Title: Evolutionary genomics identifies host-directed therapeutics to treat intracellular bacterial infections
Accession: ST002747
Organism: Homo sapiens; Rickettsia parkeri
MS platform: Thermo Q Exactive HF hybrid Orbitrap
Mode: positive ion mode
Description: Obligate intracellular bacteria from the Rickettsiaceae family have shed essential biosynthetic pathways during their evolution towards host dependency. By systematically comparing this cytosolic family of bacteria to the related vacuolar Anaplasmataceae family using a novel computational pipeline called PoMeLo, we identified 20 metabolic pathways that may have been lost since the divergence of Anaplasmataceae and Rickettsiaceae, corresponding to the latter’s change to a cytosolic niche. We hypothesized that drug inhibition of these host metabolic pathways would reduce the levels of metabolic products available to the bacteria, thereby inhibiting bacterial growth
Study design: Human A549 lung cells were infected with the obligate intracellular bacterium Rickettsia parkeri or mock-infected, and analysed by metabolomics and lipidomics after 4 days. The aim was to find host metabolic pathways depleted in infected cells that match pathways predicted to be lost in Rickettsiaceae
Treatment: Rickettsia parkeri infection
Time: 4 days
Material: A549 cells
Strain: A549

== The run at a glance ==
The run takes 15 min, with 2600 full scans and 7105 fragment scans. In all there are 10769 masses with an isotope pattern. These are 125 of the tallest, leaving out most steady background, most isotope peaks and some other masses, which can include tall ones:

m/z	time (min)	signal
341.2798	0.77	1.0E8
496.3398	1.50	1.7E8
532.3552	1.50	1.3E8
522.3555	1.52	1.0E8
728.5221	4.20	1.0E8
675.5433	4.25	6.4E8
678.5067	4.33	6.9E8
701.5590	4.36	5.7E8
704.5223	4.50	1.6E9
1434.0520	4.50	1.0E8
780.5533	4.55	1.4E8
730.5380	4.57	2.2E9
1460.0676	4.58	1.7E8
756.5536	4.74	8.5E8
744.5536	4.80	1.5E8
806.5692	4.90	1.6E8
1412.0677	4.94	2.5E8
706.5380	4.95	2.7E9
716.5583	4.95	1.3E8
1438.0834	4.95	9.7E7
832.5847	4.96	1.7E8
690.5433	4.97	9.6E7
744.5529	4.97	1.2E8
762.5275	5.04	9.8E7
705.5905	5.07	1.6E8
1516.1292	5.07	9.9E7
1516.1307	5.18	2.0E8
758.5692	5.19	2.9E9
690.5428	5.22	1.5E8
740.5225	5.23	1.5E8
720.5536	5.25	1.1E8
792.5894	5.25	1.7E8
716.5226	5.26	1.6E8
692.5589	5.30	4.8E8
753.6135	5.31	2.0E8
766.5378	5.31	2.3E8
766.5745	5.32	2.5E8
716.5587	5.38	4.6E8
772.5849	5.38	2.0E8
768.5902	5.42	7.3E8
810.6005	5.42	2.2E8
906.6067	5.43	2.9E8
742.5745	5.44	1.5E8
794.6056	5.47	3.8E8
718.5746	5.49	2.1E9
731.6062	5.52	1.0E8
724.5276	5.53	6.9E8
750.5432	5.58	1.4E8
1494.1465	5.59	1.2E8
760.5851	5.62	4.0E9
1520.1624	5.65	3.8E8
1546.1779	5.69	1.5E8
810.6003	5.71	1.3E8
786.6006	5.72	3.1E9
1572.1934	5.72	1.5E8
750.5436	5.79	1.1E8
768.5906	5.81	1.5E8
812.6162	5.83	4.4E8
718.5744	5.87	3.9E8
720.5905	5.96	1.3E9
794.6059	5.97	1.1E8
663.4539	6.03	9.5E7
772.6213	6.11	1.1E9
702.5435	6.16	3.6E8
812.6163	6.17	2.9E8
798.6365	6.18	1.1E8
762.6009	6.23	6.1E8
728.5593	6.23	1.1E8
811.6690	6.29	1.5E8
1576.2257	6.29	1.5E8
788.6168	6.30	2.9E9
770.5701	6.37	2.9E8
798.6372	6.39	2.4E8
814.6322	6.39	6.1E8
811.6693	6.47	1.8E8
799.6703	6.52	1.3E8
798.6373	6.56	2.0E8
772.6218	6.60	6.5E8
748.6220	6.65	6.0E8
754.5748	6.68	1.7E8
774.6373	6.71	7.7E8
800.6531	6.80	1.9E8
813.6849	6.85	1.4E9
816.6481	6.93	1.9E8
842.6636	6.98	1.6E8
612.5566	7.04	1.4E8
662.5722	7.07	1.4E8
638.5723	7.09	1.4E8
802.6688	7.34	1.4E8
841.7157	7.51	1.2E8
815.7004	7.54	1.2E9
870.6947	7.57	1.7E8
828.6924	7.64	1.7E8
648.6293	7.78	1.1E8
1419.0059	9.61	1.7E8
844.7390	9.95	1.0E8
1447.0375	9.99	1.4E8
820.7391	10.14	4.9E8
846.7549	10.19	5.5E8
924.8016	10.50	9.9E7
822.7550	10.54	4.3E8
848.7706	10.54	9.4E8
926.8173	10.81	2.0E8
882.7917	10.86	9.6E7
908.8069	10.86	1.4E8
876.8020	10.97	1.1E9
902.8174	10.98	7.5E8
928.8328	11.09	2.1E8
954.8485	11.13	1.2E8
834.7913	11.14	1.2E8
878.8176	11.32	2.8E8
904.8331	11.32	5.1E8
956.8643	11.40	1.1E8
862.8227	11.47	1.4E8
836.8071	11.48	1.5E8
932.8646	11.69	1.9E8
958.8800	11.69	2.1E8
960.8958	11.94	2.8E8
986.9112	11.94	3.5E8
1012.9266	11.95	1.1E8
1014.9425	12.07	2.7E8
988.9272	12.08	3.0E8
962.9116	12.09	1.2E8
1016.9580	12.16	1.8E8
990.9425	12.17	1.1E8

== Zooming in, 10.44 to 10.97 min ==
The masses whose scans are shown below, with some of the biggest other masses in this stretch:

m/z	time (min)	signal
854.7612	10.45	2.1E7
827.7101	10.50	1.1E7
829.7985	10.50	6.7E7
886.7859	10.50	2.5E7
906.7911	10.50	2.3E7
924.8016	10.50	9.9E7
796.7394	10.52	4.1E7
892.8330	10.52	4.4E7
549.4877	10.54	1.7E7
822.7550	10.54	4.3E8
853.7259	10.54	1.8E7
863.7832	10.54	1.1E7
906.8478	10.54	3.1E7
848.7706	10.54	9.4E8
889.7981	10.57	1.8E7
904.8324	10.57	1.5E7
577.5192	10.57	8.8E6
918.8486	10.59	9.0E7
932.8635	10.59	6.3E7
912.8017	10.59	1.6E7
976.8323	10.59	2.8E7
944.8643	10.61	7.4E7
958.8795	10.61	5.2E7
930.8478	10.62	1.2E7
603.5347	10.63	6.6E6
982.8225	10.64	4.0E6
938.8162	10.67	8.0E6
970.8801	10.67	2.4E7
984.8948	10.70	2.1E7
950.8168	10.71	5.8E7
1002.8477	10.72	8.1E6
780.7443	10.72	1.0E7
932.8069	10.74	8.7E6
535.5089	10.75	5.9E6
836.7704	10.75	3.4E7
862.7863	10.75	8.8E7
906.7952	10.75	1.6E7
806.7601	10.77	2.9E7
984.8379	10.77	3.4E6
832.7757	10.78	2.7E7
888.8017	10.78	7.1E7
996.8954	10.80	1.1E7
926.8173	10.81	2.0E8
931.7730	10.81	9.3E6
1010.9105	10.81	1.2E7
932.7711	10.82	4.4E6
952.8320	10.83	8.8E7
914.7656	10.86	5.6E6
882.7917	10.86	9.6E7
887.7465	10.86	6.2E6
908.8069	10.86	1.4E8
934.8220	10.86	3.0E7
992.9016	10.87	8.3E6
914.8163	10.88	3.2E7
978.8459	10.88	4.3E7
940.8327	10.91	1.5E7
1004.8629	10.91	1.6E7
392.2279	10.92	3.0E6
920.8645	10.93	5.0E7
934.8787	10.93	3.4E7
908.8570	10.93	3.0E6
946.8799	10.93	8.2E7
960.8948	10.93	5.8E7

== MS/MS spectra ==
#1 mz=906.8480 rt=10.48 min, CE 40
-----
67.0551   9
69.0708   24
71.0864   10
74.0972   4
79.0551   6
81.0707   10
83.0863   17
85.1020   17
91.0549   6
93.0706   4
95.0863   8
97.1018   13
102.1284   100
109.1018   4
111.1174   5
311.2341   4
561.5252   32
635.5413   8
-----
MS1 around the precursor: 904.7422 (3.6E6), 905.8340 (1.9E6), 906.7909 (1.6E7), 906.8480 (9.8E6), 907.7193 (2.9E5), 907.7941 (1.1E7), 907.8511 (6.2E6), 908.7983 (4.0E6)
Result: Ion formula probably C57H112NO6+. This spectrum alone may not be enough to confirm it. The spectrum may be mixed.
Peak formulas, by exact mass:
- 111.1174 C8H15+
- 97.1018 C7H13+
- 95.0863 C7H11+
- 93.0706 C7H9+
- 91.0549 C7H7+
- 85.1020 C6H13+
- 83.0863 C6H11+
- 81.0707 C6H9+
- 79.0551 C6H7+
- 71.0864 C5H11+
- 69.0708 C5H9+
- 67.0551 C5H7+

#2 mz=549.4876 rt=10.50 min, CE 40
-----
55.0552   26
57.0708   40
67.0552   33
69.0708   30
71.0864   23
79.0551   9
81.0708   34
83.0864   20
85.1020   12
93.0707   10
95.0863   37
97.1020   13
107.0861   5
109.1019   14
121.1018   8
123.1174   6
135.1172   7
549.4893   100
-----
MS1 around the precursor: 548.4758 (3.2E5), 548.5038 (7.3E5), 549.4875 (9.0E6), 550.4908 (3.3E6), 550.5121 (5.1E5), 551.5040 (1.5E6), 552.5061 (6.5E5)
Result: Ion C35H65O4+, likely [M+H-H2O]+ of C35H66O5; structure open. Likely class: Glycerolipids.
Peak formulas, by exact mass:
- 549.4893 C35H65O4+ precursor
- 135.1172 C10H15+
- 123.1174 C9H15+
- 121.1018 C9H13+
- 109.1019 C8H13+
- 107.0861 C8H11+
- 97.1020 C7H13+
- 95.0863 C7H11+
- 93.0707 C7H9+
- 85.1020 C6H13+
- 83.0864 C6H11+
- 81.0708 C6H9+
- 79.0551 C6H7+
- 71.0864 C5H11+
- 69.0708 C5H9+
- 67.0552 C5H7+
- 57.0708 C4H9+
- 55.0552 C4H7+

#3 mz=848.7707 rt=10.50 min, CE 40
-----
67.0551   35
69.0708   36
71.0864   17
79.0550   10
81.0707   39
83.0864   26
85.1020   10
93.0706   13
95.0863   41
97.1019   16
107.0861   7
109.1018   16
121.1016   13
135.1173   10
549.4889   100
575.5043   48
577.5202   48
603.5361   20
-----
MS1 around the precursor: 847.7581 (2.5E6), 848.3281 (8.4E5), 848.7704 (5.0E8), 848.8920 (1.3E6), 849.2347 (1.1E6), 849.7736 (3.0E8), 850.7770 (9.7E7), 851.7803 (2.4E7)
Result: [M+NH4]+ of TG 50:2, C53H98O6 (rule-based lipid annotation).
Peak formulas, by exact mass:
- 135.1173 C10H15+
- 121.1016 C9H13+
- 109.1018 C8H13+
- 107.0861 C8H11+
- 97.1019 C7H13+
- 95.0863 C7H11+
- 93.0706 C7H9+
- 85.1020 C6H13+
- 83.0864 C6H11+
- 81.0707 C6H9+
- 79.0550 C6H7+
- 71.0864 C5H11+
- 69.0708 C5H9+
- 67.0551 C5H7+

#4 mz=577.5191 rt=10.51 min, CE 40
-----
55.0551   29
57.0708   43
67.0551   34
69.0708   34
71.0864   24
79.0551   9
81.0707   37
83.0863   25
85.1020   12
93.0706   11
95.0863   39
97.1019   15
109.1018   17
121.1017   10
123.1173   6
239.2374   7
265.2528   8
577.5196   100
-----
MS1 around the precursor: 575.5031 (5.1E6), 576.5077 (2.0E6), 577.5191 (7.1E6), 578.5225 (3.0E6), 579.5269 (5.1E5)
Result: Ion formula C37H69O4+; adduct and structure open.
Peak formulas, by exact mass:
- 577.5196 C37H69O4+ precursor
- 123.1173 C9H15+
- 121.1017 C9H13+
- 109.1018 C8H13+
- 97.1019 C7H13+
- 95.0863 C7H11+
- 93.0706 C7H9+
- 85.1020 C6H13+
- 83.0863 C6H11+
- 81.0707 C6H9+
- 79.0551 C6H7+
- 71.0864 C5H11+
- 69.0708 C5H9+
- 67.0551 C5H7+
- 57.0708 C4H9+
- 55.0551 C4H7+

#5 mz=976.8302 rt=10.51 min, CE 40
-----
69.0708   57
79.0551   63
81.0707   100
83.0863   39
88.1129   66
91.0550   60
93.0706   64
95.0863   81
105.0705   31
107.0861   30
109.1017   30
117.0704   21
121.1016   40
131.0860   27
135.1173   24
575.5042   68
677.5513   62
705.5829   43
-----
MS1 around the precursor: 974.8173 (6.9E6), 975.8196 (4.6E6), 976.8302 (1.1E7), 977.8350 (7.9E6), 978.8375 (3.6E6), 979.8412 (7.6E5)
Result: Ion formula C63H110NO6+; adduct and structure open. Likely class: Glycerolipids.
Peak formulas, by exact mass:
- 135.1173 C10H15+
- 131.0860 C10H11+
- 121.1016 C9H13+
- 117.0704 C9H9+
- 109.1017 C8H13+
- 107.0861 C8H11+
- 105.0705 C8H9+
- 95.0863 C7H11+
- 93.0706 C7H9+
- 91.0550 C7H7+
- 83.0863 C6H11+
- 81.0707 C6H9+
- 79.0551 C6H7+
- 69.0708 C5H9+

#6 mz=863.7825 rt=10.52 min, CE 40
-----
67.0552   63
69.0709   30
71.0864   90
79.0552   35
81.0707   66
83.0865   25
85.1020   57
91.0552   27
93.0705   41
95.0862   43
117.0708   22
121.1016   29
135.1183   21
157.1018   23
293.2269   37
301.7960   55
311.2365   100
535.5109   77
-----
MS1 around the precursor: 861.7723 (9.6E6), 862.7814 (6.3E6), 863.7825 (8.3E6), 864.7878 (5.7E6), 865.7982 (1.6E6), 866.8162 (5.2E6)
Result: Small ions: 157.1018 C12H13+, 121.1016 C9H13+, 117.0708 C9H9+, 95.0862 C7H11+, 93.0705 C7H9+, 91.0552 C7H7+, 85.1020 C6H13+, 83.0865 C6H11+, 81.0707 C6H9+, 79.0552 C6H7+, 71.0864 C5H11+, 67.0552 C5H7+.

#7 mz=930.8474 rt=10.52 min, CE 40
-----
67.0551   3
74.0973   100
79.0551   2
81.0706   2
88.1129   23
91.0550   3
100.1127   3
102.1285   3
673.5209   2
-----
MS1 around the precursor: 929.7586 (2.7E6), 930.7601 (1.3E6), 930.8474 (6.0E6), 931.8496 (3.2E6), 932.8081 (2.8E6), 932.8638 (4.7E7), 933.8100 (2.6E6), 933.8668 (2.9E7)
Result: Ion formula C59H112NO6+; adduct and structure open.

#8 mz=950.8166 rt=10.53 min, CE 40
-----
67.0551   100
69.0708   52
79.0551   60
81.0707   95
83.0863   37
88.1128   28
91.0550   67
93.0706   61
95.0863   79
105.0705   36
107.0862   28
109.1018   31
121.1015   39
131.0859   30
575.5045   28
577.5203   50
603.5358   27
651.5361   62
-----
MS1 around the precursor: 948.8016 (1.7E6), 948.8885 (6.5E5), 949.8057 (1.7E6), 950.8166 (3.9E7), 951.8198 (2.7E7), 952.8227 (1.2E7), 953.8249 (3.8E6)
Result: Ion formula C61H108NO6+; adduct and structure open. Likely class: Glycerolipids.
Peak formulas, by exact mass:
- 131.0859 C10H11+
- 121.1015 C9H13+
- 109.1018 C8H13+
- 107.0862 C8H11+
- 105.0705 C8H9+
- 95.0863 C7H11+
- 93.0706 C7H9+
- 91.0550 C7H7+
- 83.0863 C6H11+
- 81.0707 C6H9+
- 79.0551 C6H7+
- 69.0708 C5H9+
- 67.0551 C5H7+

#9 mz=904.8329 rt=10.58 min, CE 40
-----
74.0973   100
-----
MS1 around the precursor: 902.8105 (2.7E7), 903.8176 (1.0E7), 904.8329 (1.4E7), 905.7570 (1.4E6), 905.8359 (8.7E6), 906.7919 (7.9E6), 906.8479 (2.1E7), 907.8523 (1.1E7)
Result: Ion formula C57H110NO6+; adduct and structure open.

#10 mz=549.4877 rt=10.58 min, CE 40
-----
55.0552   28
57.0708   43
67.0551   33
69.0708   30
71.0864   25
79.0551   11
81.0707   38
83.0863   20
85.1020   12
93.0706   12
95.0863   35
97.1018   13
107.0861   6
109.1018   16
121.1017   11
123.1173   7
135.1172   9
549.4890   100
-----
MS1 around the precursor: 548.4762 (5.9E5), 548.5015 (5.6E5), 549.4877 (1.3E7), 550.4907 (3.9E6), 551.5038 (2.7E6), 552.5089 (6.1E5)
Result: Ion C35H65O4+, likely [M+H-H2O]+ of C35H66O5; structure open.
Peak formulas, by exact mass:
- 549.4890 C35H65O4+ precursor
- 135.1172 C10H15+
- 123.1173 C9H15+
- 121.1017 C9H13+
- 109.1018 C8H13+
- 107.0861 C8H11+
- 97.1018 C7H13+
- 95.0863 C7H11+
- 93.0706 C7H9+
- 85.1020 C6H13+
- 83.0863 C6H11+
- 81.0707 C6H9+
- 79.0551 C6H7+
- 71.0864 C5H11+
- 69.0708 C5H9+
- 67.0551 C5H7+
- 57.0708 C4H9+
- 55.0552 C4H7+

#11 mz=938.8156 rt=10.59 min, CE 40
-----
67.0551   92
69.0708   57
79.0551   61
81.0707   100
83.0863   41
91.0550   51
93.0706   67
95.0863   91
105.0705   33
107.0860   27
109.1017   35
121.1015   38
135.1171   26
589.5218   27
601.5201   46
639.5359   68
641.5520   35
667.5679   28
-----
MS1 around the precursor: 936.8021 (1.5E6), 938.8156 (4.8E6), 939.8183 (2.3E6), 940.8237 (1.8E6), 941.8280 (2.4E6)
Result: Ion formula C60H108NO6+; adduct and structure open.
Peak formulas, by exact mass:
- 589.5218 C38H69O4+
- 135.1171 C10H15+
- 121.1015 C9H13+
- 109.1017 C8H13+
- 107.0860 C8H11+
- 105.0705 C8H9+
- 95.0863 C7H11+
- 93.0706 C7H9+
- 91.0550 C7H7+
- 83.0863 C6H11+
- 81.0707 C6H9+
- 79.0551 C6H7+
- 69.0708 C5H9+
- 67.0551 C5H7+

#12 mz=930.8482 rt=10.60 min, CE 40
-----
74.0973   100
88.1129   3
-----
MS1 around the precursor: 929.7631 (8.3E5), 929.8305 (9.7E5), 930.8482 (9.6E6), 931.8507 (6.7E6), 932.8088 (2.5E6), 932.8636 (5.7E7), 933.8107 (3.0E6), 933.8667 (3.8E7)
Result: Ion formula C59H112NO6+; adduct and structure open.

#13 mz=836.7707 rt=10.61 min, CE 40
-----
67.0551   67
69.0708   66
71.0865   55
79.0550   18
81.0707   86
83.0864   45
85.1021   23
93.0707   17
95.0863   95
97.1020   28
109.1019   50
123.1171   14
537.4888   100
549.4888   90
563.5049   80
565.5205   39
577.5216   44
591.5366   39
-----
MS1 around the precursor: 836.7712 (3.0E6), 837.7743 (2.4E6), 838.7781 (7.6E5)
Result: Lipid: TG 49:1 (C52H98O6, [M+NH4]+).
Peak formulas, by exact mass:
- 591.5366 C38H71O4+
- 577.5216 C37H69O4+
- 123.1171 C9H15+
- 109.1019 C8H13+
- 97.1020 C7H13+
- 95.0863 C7H11+
- 93.0707 C7H9+
- 85.1021 C6H13+
- 83.0864 C6H11+
- 81.0707 C6H9+
- 79.0550 C6H7+
- 71.0865 C5H11+
- 69.0708 C5H9+
- 67.0551 C5H7+

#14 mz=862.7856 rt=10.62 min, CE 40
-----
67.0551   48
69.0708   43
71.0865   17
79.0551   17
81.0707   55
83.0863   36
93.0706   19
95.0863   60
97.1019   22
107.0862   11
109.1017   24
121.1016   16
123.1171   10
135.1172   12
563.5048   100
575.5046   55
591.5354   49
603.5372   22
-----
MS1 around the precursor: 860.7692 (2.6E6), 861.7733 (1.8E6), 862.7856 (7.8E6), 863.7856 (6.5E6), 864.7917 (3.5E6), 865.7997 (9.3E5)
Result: [M+NH4]+ of TG 51:2, C54H100O6 (rule-based lipid annotation).
Peak formulas, by exact mass:
- 603.5372 C39H71O4+
- 135.1172 C10H15+
- 123.1171 C9H15+
- 121.1016 C9H13+
- 109.1017 C8H13+
- 107.0862 C8H11+
- 97.1019 C7H13+
- 95.0863 C7H11+
- 93.0706 C7H9+
- 83.0863 C6H11+
- 81.0707 C6H9+
- 79.0551 C6H7+
- 71.0865 C5H11+
- 69.0708 C5H9+
- 67.0551 C5H7+

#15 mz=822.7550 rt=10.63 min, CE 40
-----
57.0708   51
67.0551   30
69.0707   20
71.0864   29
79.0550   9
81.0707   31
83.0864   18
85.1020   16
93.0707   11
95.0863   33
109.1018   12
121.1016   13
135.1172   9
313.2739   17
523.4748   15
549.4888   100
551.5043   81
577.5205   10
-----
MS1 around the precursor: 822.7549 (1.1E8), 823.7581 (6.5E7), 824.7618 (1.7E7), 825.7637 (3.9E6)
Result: [M+NH4]+ of TG 48:1, C51H96O6 (rule-based lipid annotation).
Peak formulas, by exact mass:
- 523.4748 C33H63O4+
- 135.1172 C10H15+
- 121.1016 C9H13+
- 109.1018 C8H13+
- 95.0863 C7H11+
- 93.0707 C7H9+
- 85.1020 C6H13+
- 83.0864 C6H11+
- 81.0707 C6H9+
- 79.0550 C6H7+
- 71.0864 C5H11+
- 69.0707 C5H9+
- 67.0551 C5H7+
- 57.0708 C4H9+

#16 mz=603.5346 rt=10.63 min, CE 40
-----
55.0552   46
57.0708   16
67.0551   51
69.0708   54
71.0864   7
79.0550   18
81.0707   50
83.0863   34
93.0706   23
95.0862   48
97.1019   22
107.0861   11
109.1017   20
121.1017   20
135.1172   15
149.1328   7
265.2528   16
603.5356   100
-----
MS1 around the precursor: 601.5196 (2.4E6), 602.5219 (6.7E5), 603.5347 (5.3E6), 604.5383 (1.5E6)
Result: Ion formula C39H71O4+; adduct and structure open. Likely class: Glycerolipids.
Peak formulas, by exact mass:
- 603.5356 C39H71O4+ precursor
- 149.1328 C11H17+
- 135.1172 C10H15+
- 121.1017 C9H13+
- 109.1017 C8H13+
- 107.0861 C8H11+
- 97.1019 C7H13+
- 95.0862 C7H11+
- 93.0706 C7H9+
- 83.0863 C6H11+
- 81.0707 C6H9+
- 79.0550 C6H7+
- 71.0864 C5H11+
- 69.0708 C5H9+
- 67.0551 C5H7+
- 57.0708 C4H9+
- 55.0552 C4H7+

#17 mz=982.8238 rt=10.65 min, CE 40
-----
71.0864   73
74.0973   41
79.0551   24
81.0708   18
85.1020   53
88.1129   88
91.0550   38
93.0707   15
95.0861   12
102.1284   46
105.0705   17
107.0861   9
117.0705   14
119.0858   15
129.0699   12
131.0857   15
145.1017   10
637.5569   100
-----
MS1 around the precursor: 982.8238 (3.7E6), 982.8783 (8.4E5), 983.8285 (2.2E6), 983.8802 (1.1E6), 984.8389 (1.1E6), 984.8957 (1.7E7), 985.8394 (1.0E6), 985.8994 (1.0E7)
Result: Small ions: 145.1017 C11H13+, 119.0858 C9H11+, 117.0705 C9H9+, 107.0861 C8H11+, 105.0705 C8H9+, 102.1284 C6H16N+, 95.0861 C7H11+, 93.0707 C7H9+, 91.0550 C7H7+, 88.1129 C5H14N+, 85.1020 C6H13+, 81.0708 C6H9+, 79.0551 C6H7+, 74.0973 C4H12N+, 71.0864 C5H11+.

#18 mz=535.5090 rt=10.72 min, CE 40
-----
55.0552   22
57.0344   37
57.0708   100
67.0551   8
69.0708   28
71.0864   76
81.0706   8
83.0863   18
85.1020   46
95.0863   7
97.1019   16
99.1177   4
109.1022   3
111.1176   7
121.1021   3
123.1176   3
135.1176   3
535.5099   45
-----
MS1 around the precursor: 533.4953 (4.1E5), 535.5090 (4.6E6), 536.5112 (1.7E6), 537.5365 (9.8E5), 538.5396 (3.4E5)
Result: Small ions: 111.1176 C8H15+, 97.1019 C7H13+, 95.0863 C7H11+, 85.1020 C6H13+, 83.0863 C6H11+, 81.0706 C6H9+, 71.0864 C5H11+, 69.0708 C5H9+, 67.0551 C5H7+.

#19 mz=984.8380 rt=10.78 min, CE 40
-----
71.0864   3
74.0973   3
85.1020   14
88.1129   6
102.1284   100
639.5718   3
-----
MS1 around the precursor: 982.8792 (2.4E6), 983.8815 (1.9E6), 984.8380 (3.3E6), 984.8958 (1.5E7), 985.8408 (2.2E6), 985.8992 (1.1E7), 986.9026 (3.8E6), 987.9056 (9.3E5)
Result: Small ions: 102.1284 C6H16N+, 88.1129 C5H14N+, 85.1020 C6H13+. The spectrum may be mixed.

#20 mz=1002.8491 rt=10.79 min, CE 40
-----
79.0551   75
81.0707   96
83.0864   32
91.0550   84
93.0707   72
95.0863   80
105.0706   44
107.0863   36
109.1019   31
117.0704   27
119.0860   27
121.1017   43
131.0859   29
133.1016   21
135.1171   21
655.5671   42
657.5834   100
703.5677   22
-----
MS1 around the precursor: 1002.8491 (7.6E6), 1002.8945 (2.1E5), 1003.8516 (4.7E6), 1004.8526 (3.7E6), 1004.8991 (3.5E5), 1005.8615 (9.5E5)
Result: Ion formula C65H112NO6+; adduct and structure open.
Peak formulas, by exact mass:
- 135.1171 C10H15+
- 133.1016 C10H13+
- 131.0859 C10H11+
- 121.1017 C9H13+
- 119.0860 C9H11+
- 117.0704 C9H9+
- 109.1019 C8H13+
- 107.0863 C8H11+
- 105.0706 C8H9+
- 95.0863 C7H11+
- 93.0707 C7H9+
- 91.0550 C7H7+
- 83.0864 C6H11+
- 81.0707 C6H9+
- 79.0551 C6H7+

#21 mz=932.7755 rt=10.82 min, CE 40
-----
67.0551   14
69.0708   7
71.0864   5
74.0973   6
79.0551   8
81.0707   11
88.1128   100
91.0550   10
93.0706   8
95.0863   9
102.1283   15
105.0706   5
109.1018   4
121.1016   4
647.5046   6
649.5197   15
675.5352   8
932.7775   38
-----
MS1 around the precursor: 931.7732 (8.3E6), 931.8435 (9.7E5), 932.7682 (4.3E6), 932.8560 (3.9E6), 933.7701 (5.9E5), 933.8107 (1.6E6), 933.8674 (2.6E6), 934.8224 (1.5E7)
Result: Ion formula probably C59H104NaO6+. The selected precursor is its M+1 isotope peak.

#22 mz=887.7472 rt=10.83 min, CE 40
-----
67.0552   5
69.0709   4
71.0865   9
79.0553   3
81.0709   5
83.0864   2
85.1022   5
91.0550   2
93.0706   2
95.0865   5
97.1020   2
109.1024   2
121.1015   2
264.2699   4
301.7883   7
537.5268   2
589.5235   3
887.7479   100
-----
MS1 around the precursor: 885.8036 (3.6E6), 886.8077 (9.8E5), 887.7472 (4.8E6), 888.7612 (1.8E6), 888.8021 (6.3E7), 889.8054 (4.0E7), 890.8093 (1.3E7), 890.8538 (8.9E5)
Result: Ion formula probably C57H100NaO5+.
Peak formulas, by exact mass:
- 887.7479 C57H100NaO5+ precursor
- 589.5235 C38H69O4+
- 537.5268 C35H69O3+
- 121.1015 C9H13+
- 109.1024 C8H13+
- 97.1020 C7H13+
- 95.0865 C7H11+
- 93.0706 C7H9+
- 91.0550 C7H7+
- 85.1022 C6H13+
- 83.0864 C6H11+
- 81.0709 C6H9+
- 79.0553 C6H7+
- 71.0865 C5H11+
- 69.0709 C5H9+
- 67.0552 C5H7+

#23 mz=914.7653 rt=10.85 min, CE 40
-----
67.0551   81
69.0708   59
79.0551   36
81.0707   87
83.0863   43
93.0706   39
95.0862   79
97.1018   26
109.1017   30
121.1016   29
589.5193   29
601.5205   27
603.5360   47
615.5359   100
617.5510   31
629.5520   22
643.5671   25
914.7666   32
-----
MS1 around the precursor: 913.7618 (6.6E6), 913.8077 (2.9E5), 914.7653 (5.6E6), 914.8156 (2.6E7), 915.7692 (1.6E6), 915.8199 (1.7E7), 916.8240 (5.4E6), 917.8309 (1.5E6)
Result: Ion formula probably C59H102NaO5+. The spectrum may be mixed.

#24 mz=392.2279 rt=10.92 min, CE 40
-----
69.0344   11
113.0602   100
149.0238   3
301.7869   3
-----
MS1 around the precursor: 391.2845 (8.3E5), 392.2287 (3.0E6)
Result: [M+NH4]+ of C18H30O8; a weak lead is C=C(C)C(=O)OCCOCCOCCOCCOCCOC(=O)C(=C)C or something close to it.
Ranked candidates for C18H30O8 [M+NH4]+:
- 0.37 C=C(C)C(=O)OCCOCCOCCOCCOCCOC(=O)C(=C)C
- 0.63 none of these
Peak formulas, by exact mass:
- 113.0602 C6H9O2+
- 69.0344 C4H5O+

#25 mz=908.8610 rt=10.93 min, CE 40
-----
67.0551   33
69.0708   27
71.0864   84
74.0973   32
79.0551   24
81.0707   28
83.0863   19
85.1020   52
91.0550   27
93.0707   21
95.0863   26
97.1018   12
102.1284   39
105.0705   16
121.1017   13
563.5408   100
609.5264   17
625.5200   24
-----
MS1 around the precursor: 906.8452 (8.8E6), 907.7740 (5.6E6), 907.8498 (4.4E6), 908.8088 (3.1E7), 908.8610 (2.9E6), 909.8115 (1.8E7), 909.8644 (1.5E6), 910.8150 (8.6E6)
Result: Small ions: 121.1017 C9H13+, 105.0705 C8H9+, 102.1284 C6H16N+, 97.1018 C7H13+, 95.0863 C7H11+, 93.0707 C7H9+, 91.0550 C7H7+, 85.1020 C6H13+, 83.0863 C6H11+, 81.0707 C6H9+, 79.0551 C6H7+, 74.0973 C4H12N+, 71.0864 C5H11+, 69.0708 C5H9+, 67.0551 C5H7+. The spectrum may be mixed.

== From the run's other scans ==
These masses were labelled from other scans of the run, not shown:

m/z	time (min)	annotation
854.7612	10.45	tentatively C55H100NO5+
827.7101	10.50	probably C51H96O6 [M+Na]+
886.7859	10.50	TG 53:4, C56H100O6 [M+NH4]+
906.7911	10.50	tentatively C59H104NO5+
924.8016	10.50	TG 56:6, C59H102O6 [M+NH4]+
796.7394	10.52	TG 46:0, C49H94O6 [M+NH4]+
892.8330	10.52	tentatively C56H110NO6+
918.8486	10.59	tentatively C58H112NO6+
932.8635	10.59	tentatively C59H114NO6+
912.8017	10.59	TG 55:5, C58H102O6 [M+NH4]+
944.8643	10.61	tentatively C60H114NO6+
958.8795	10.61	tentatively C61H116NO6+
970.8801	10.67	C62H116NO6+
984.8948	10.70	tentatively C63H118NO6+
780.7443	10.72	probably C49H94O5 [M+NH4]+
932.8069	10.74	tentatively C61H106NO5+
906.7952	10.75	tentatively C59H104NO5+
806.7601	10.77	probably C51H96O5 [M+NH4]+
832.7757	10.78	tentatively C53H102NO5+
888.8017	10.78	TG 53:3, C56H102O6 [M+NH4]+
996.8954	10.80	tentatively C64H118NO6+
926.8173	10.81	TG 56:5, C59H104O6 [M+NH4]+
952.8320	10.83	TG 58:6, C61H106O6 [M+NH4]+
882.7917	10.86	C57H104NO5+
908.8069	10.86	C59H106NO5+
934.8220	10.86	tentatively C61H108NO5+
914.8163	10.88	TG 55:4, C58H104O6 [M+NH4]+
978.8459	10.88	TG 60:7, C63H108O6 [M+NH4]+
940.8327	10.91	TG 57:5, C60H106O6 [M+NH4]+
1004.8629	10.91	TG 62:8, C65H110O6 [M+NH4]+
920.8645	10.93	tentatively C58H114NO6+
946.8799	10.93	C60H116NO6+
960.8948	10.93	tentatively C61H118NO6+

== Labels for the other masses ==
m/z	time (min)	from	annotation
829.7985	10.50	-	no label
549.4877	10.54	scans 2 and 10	probably C35H66O5 [M+H-H2O]+
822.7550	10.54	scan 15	TG 48:1, C51H96O6 [M+NH4]+
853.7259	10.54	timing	probably [M+Na]+ of the molecule that gives 848.7706 (TG 50:2)
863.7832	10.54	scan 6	no label
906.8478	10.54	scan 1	tentatively C57H112NO6+ (the spectrum may be mixed)
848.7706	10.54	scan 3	TG 50:2, C53H98O6 [M+NH4]+
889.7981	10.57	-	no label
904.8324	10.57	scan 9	C57H110NO6+
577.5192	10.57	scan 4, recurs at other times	C37H69O4+ (perhaps background, or a peak's tail)
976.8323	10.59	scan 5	C63H110NO6+
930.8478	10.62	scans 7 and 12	C59H112NO6+
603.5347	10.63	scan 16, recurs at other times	C39H71O4+ (perhaps background, or a peak's tail)
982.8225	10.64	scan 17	no label
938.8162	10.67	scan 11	C60H108NO6+
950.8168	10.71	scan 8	C61H108NO6+
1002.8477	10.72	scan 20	C65H112NO6+
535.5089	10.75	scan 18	no label
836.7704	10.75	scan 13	TG 49:1, C52H98O6 [M+NH4]+
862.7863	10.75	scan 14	TG 51:2, C54H100O6 [M+NH4]+
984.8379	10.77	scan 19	no label
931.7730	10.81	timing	probably [M+Na]+ of the molecule that gives 926.8173 (TG 56:5)
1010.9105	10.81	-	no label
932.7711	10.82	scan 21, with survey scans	probably an isotope peak of 931.7730
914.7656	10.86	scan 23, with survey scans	probably an isotope peak of 913.7620
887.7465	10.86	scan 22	tentatively C57H100NaO5+
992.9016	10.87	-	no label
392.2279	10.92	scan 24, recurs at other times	tentatively C=C(C)C(=O)OCCOCCOCCOCCOCCOC(=O)C(=C)C or an isomer, C18H30O8 [M+NH4]+, usually a lab contaminant (perhaps background, or a peak's tail)
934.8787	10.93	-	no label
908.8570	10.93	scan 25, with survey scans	probably an isotope peak of 907.8486

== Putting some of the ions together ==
- At 10.54 min, 2 masses probably come from one molecule, TG 50:2 (C53H98O6): 848.7706 [M+NH4]+ and 853.7259 [M+Na]+.
- At 10.81 min, 2 masses probably come from one molecule, TG 56:5 (C59H104O6): 926.8173 [M+NH4]+ and 931.7730 [M+Na]+.